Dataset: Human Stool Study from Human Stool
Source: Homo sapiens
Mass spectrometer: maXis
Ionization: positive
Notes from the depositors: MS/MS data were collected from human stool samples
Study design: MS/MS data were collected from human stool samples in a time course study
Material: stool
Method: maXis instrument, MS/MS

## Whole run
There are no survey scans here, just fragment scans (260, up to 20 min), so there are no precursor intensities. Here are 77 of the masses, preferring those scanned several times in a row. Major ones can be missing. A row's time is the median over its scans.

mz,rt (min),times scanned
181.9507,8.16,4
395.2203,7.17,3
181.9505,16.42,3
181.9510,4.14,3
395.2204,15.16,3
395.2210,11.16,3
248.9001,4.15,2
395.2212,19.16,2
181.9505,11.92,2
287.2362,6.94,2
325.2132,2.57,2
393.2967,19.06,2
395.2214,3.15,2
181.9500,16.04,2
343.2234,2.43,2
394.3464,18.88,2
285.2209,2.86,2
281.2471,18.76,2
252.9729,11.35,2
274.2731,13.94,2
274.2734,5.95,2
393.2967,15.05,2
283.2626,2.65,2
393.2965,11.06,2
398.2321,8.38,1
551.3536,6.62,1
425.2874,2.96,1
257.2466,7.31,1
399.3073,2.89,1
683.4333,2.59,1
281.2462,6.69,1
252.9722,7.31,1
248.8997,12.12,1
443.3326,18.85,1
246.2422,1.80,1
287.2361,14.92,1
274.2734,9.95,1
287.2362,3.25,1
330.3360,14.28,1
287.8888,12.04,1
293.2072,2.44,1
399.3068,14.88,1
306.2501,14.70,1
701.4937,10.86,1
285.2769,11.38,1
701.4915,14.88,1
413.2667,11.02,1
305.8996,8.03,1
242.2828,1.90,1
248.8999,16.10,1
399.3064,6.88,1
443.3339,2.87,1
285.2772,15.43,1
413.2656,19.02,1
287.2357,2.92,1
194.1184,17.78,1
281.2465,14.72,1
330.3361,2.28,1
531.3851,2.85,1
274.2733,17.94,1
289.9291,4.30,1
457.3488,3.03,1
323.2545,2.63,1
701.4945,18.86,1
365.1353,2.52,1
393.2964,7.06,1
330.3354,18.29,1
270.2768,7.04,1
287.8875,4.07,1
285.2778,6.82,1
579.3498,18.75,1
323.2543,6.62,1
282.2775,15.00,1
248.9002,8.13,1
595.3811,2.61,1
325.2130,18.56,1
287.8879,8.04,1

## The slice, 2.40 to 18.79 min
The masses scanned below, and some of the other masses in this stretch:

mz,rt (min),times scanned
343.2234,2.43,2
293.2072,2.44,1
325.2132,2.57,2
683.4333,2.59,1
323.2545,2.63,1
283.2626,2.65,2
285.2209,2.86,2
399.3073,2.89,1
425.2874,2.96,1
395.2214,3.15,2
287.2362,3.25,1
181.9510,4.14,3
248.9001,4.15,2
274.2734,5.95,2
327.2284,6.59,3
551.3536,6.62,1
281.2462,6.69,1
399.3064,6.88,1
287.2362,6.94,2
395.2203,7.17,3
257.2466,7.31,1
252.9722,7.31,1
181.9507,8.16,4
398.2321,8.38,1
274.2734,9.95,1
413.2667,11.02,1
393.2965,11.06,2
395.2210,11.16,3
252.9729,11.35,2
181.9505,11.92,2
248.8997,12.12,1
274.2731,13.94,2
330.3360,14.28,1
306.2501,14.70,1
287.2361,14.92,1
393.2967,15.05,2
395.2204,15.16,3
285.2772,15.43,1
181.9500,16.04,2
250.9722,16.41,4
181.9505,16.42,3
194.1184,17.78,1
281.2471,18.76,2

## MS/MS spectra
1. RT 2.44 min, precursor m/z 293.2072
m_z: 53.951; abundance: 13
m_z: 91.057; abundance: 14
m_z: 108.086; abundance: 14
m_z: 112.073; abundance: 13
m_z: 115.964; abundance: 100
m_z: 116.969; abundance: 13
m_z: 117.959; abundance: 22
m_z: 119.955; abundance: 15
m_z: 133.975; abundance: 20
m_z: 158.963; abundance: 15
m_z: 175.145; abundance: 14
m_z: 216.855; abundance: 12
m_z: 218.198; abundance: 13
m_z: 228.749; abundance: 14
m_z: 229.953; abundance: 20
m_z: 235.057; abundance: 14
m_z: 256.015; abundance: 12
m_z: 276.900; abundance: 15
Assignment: Tentative composition C16H30NaO3+. Another ion of the same compound would help confirm this. Some main peaks are unassigned, so the spectrum may be mixed.

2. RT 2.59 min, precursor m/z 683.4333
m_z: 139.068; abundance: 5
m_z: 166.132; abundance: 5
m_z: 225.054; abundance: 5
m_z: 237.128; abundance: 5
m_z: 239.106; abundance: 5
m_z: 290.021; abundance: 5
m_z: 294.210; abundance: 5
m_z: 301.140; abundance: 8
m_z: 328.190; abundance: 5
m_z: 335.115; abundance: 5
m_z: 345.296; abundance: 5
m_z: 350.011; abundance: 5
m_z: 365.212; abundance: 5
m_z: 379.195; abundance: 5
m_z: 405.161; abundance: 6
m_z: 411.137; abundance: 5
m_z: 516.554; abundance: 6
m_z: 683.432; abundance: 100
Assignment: Tentative composition C35H64NaO11+. Another ion of the same compound would help confirm this.

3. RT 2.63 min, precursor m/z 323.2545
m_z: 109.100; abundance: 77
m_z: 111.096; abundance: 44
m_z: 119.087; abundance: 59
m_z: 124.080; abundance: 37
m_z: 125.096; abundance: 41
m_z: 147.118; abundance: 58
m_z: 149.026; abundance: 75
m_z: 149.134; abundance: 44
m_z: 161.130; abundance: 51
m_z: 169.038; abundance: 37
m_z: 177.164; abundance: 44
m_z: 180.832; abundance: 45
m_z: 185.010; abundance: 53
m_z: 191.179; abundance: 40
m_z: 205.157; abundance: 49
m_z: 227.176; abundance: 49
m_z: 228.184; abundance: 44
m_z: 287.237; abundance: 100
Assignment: Tentative composition C20H35O3+. This scan alone may not settle the call. Some main peaks are unassigned, so the spectrum may be mixed.

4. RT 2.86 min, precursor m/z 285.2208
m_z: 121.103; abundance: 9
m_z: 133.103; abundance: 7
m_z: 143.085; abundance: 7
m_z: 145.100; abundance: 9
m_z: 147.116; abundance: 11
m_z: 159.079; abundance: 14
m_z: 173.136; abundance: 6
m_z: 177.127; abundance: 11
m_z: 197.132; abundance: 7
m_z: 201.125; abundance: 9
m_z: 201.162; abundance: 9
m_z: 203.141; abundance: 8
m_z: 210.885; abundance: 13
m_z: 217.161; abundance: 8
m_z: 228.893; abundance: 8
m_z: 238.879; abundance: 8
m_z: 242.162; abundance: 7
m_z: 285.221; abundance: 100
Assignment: Tentative composition C20H29O+. Confidence 0.85.
Possible structures for C20H28O [M+H]+ (probability): 3,4-didehydro retinol, CC(C=CC1=C(C)C=CCC1(C)C)=CC=CC(C)=CCO (0.23); none of these (0.77)
Annotated peaks: 133.103 = C10H13+; 143.085 = C11H11+; 145.100 = C11H13+; 147.116 = C11H15+; 159.079 = C11H11O+; 177.127 = C12H17O+; 197.132 = C15H17+ (C5H12O lost); 201.162 = C15H21+ (C5H8O lost); 203.141 = C14H19O+ (C6H10 lost); 217.161 = C15H21O+ (C5H8 lost); 285.221 = precursor

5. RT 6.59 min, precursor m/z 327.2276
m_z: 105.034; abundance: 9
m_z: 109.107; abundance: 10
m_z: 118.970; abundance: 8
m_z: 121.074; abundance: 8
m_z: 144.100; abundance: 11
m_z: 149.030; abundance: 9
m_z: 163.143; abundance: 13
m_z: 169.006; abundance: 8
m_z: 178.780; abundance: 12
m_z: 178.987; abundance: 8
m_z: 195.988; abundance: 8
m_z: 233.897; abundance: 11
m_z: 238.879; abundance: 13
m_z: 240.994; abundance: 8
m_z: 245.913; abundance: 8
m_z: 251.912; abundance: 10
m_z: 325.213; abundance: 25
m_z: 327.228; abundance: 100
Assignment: Tentative composition C20H32NaO2+. Another ion of the same compound would help confirm this.

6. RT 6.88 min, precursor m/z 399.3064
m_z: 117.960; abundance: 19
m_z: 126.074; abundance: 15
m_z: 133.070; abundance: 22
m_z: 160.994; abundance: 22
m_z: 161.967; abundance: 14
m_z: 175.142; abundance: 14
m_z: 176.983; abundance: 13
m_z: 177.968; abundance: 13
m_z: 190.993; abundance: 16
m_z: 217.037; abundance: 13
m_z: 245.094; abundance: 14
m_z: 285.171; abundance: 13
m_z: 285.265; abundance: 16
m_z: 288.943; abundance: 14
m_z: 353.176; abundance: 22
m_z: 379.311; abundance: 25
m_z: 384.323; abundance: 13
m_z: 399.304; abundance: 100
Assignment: Tentative composition C28H40Na+. Another ion of the same compound would help confirm this. Some main peaks are unassigned, so the spectrum may be mixed.

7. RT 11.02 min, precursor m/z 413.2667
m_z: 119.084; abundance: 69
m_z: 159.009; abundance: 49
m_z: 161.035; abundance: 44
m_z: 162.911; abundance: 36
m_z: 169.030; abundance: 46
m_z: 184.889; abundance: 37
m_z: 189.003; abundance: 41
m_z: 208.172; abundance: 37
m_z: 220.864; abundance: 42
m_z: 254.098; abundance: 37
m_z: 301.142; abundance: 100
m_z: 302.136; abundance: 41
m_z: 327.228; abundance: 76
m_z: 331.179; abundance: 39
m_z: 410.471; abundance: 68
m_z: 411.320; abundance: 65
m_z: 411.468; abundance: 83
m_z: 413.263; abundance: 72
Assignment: Tentative composition C24H38NaO4+. Another ion of the same compound would help confirm this. Some main peaks are unassigned, so the spectrum may be mixed.

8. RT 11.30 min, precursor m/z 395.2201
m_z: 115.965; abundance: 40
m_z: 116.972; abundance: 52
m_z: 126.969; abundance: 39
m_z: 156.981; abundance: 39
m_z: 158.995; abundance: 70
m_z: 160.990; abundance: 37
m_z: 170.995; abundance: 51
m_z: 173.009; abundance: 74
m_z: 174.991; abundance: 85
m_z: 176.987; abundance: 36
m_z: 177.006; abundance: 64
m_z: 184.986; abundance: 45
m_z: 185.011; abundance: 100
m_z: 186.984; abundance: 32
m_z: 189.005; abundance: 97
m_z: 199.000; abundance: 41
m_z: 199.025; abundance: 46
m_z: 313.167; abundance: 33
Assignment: Likely metal adduct ion. This scan alone may not settle the call. Confidence 0.60.

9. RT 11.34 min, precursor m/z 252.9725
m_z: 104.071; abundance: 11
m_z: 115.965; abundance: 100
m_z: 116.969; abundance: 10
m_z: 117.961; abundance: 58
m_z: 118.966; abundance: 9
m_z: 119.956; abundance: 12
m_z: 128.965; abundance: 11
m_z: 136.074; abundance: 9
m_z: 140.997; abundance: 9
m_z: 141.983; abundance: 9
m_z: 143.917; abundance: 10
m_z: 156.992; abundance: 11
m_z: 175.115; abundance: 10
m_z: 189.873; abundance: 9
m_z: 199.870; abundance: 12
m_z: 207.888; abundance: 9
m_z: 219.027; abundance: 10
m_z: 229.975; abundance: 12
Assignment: No confident match or formula.

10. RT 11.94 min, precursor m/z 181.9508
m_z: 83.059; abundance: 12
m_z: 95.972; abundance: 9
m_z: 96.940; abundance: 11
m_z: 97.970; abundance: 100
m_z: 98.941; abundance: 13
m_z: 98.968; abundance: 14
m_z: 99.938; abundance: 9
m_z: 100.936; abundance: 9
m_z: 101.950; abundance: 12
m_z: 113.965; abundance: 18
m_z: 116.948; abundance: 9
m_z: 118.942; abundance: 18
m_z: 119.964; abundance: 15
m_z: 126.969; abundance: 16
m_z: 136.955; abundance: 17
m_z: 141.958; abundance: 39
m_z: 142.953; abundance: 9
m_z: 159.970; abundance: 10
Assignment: Likely inorganic or metal-containing ion. This scan alone may not settle the call. Confidence 0.78.

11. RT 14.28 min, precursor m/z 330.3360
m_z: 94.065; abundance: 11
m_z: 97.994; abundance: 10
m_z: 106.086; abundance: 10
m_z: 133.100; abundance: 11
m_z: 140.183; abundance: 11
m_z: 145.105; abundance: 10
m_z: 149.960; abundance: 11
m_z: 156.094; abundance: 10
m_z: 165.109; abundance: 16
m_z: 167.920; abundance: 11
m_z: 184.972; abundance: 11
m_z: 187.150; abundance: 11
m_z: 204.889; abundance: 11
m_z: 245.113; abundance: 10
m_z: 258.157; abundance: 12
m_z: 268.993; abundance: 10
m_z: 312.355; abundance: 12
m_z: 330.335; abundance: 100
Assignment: Tentative composition C20H44NO2+. This scan alone may not settle the call.

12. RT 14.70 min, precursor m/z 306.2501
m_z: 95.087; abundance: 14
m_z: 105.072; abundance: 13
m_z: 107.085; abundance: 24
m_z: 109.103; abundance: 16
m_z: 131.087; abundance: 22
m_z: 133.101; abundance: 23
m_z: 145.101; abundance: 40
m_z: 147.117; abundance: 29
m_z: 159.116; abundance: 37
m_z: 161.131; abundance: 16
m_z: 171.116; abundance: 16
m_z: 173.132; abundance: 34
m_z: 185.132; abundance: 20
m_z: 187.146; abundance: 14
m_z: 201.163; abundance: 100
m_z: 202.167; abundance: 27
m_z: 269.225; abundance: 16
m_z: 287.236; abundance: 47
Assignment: Composition C20H33O2+; not identified further. What was isolated is the M+1 isotope of that ion. Confidence 0.98.

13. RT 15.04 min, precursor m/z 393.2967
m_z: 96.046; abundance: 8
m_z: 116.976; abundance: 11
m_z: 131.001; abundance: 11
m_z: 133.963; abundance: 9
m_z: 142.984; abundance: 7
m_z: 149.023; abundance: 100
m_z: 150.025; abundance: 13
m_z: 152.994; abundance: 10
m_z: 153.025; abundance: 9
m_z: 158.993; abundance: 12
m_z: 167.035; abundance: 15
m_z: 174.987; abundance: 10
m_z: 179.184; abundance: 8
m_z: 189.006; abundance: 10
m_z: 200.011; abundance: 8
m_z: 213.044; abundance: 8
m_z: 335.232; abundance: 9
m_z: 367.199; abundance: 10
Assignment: By mass alone: 96.046 C5H6NO+.

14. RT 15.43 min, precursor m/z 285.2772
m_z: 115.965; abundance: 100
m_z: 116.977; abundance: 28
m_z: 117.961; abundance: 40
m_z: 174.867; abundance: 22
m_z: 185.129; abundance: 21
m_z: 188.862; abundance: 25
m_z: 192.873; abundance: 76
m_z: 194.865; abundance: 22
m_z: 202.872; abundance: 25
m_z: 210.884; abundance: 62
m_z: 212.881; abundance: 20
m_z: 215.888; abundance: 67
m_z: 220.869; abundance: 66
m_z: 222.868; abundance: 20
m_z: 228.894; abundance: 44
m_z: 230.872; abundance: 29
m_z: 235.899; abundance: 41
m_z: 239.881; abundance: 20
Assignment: Likely inorganic or metal-containing ion. This scan alone may not settle the call. Confidence 0.68.

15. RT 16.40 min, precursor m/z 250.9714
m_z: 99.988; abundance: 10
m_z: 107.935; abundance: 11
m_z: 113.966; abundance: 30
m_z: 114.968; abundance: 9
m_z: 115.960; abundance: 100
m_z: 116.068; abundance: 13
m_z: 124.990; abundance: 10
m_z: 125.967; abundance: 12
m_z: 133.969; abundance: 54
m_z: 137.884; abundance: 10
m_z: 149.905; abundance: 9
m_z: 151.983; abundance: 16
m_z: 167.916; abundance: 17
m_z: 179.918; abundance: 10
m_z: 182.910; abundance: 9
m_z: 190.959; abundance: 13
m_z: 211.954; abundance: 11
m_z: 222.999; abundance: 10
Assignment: Formula candidates: C7H8ClN2O2S2+ 0.16.

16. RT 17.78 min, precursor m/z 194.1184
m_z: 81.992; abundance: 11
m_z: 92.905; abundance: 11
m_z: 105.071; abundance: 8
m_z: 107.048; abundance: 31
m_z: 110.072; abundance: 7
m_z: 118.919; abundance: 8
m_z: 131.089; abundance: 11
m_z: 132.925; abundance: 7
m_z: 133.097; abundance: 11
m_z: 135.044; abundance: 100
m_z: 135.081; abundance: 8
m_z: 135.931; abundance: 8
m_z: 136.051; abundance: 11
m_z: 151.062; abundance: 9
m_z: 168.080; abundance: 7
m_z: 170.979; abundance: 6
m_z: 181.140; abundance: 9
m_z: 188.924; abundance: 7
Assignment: C11H16NO2+; most likely C11H15NO2 as [M+H]+. No structure assigned. Confidence 0.78.
Annotated peaks: 81.992 = C3NO2+; 105.071 = C8H9+ (C3H7NO2 lost); 107.048 = C7H7O+ (C4H9NO lost); 135.044 = C8H7O2+ (C3H9N lost); 135.081 = C9H11O+ (C2H5NO lost)

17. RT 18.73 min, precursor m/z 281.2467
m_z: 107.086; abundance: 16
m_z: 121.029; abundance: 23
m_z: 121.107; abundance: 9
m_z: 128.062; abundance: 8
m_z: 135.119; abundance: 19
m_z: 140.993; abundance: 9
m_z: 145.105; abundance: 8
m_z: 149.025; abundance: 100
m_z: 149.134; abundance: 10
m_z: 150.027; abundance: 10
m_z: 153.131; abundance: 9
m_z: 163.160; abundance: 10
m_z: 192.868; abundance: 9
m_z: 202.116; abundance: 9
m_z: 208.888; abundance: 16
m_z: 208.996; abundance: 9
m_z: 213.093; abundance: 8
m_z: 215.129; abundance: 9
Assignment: By mass alone: 149.134 C11H17+, 107.086 C8H11+.

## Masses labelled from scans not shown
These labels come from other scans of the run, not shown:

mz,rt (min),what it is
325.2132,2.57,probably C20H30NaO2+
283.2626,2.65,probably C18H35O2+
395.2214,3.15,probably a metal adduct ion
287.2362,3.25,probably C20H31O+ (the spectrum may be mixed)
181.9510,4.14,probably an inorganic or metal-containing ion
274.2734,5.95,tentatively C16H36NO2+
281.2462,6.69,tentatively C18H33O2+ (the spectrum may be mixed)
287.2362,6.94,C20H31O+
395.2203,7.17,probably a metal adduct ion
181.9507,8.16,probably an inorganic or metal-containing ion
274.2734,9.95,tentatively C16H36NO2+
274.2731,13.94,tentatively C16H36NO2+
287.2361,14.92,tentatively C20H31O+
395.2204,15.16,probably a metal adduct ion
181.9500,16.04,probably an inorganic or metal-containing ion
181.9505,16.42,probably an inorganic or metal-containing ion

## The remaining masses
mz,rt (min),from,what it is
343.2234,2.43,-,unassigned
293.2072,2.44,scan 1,tentatively C16H30NaO3+ (the spectrum may be mixed)
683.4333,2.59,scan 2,tentatively C35H64NaO11+
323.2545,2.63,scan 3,tentatively C20H35O3+ (the spectrum may be mixed)
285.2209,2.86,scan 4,tentatively C20H29O+
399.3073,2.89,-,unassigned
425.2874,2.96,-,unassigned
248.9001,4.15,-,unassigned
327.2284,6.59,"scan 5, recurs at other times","tentatively C20H32NaO2+ (perhaps background, or a peak's tail)"
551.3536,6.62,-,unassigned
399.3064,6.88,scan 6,tentatively C28H40Na+ (the spectrum may be mixed)
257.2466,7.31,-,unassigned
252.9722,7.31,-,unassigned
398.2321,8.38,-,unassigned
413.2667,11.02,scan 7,tentatively C24H38NaO4+ (the spectrum may be mixed)
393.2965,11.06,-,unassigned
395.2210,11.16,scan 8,probably a metal adduct ion
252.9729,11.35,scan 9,unassigned
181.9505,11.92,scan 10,probably an inorganic or metal-containing ion
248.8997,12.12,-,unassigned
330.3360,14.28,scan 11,tentatively C20H44NO2+
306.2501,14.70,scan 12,perhaps an isotope peak of C20H33O2+
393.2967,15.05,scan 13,unassigned
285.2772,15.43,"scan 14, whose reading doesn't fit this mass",unassigned
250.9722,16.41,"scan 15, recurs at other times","unassigned (perhaps background, or a peak's tail)"
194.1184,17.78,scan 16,probably C11H15NO2 [M+H]+
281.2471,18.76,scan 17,unassigned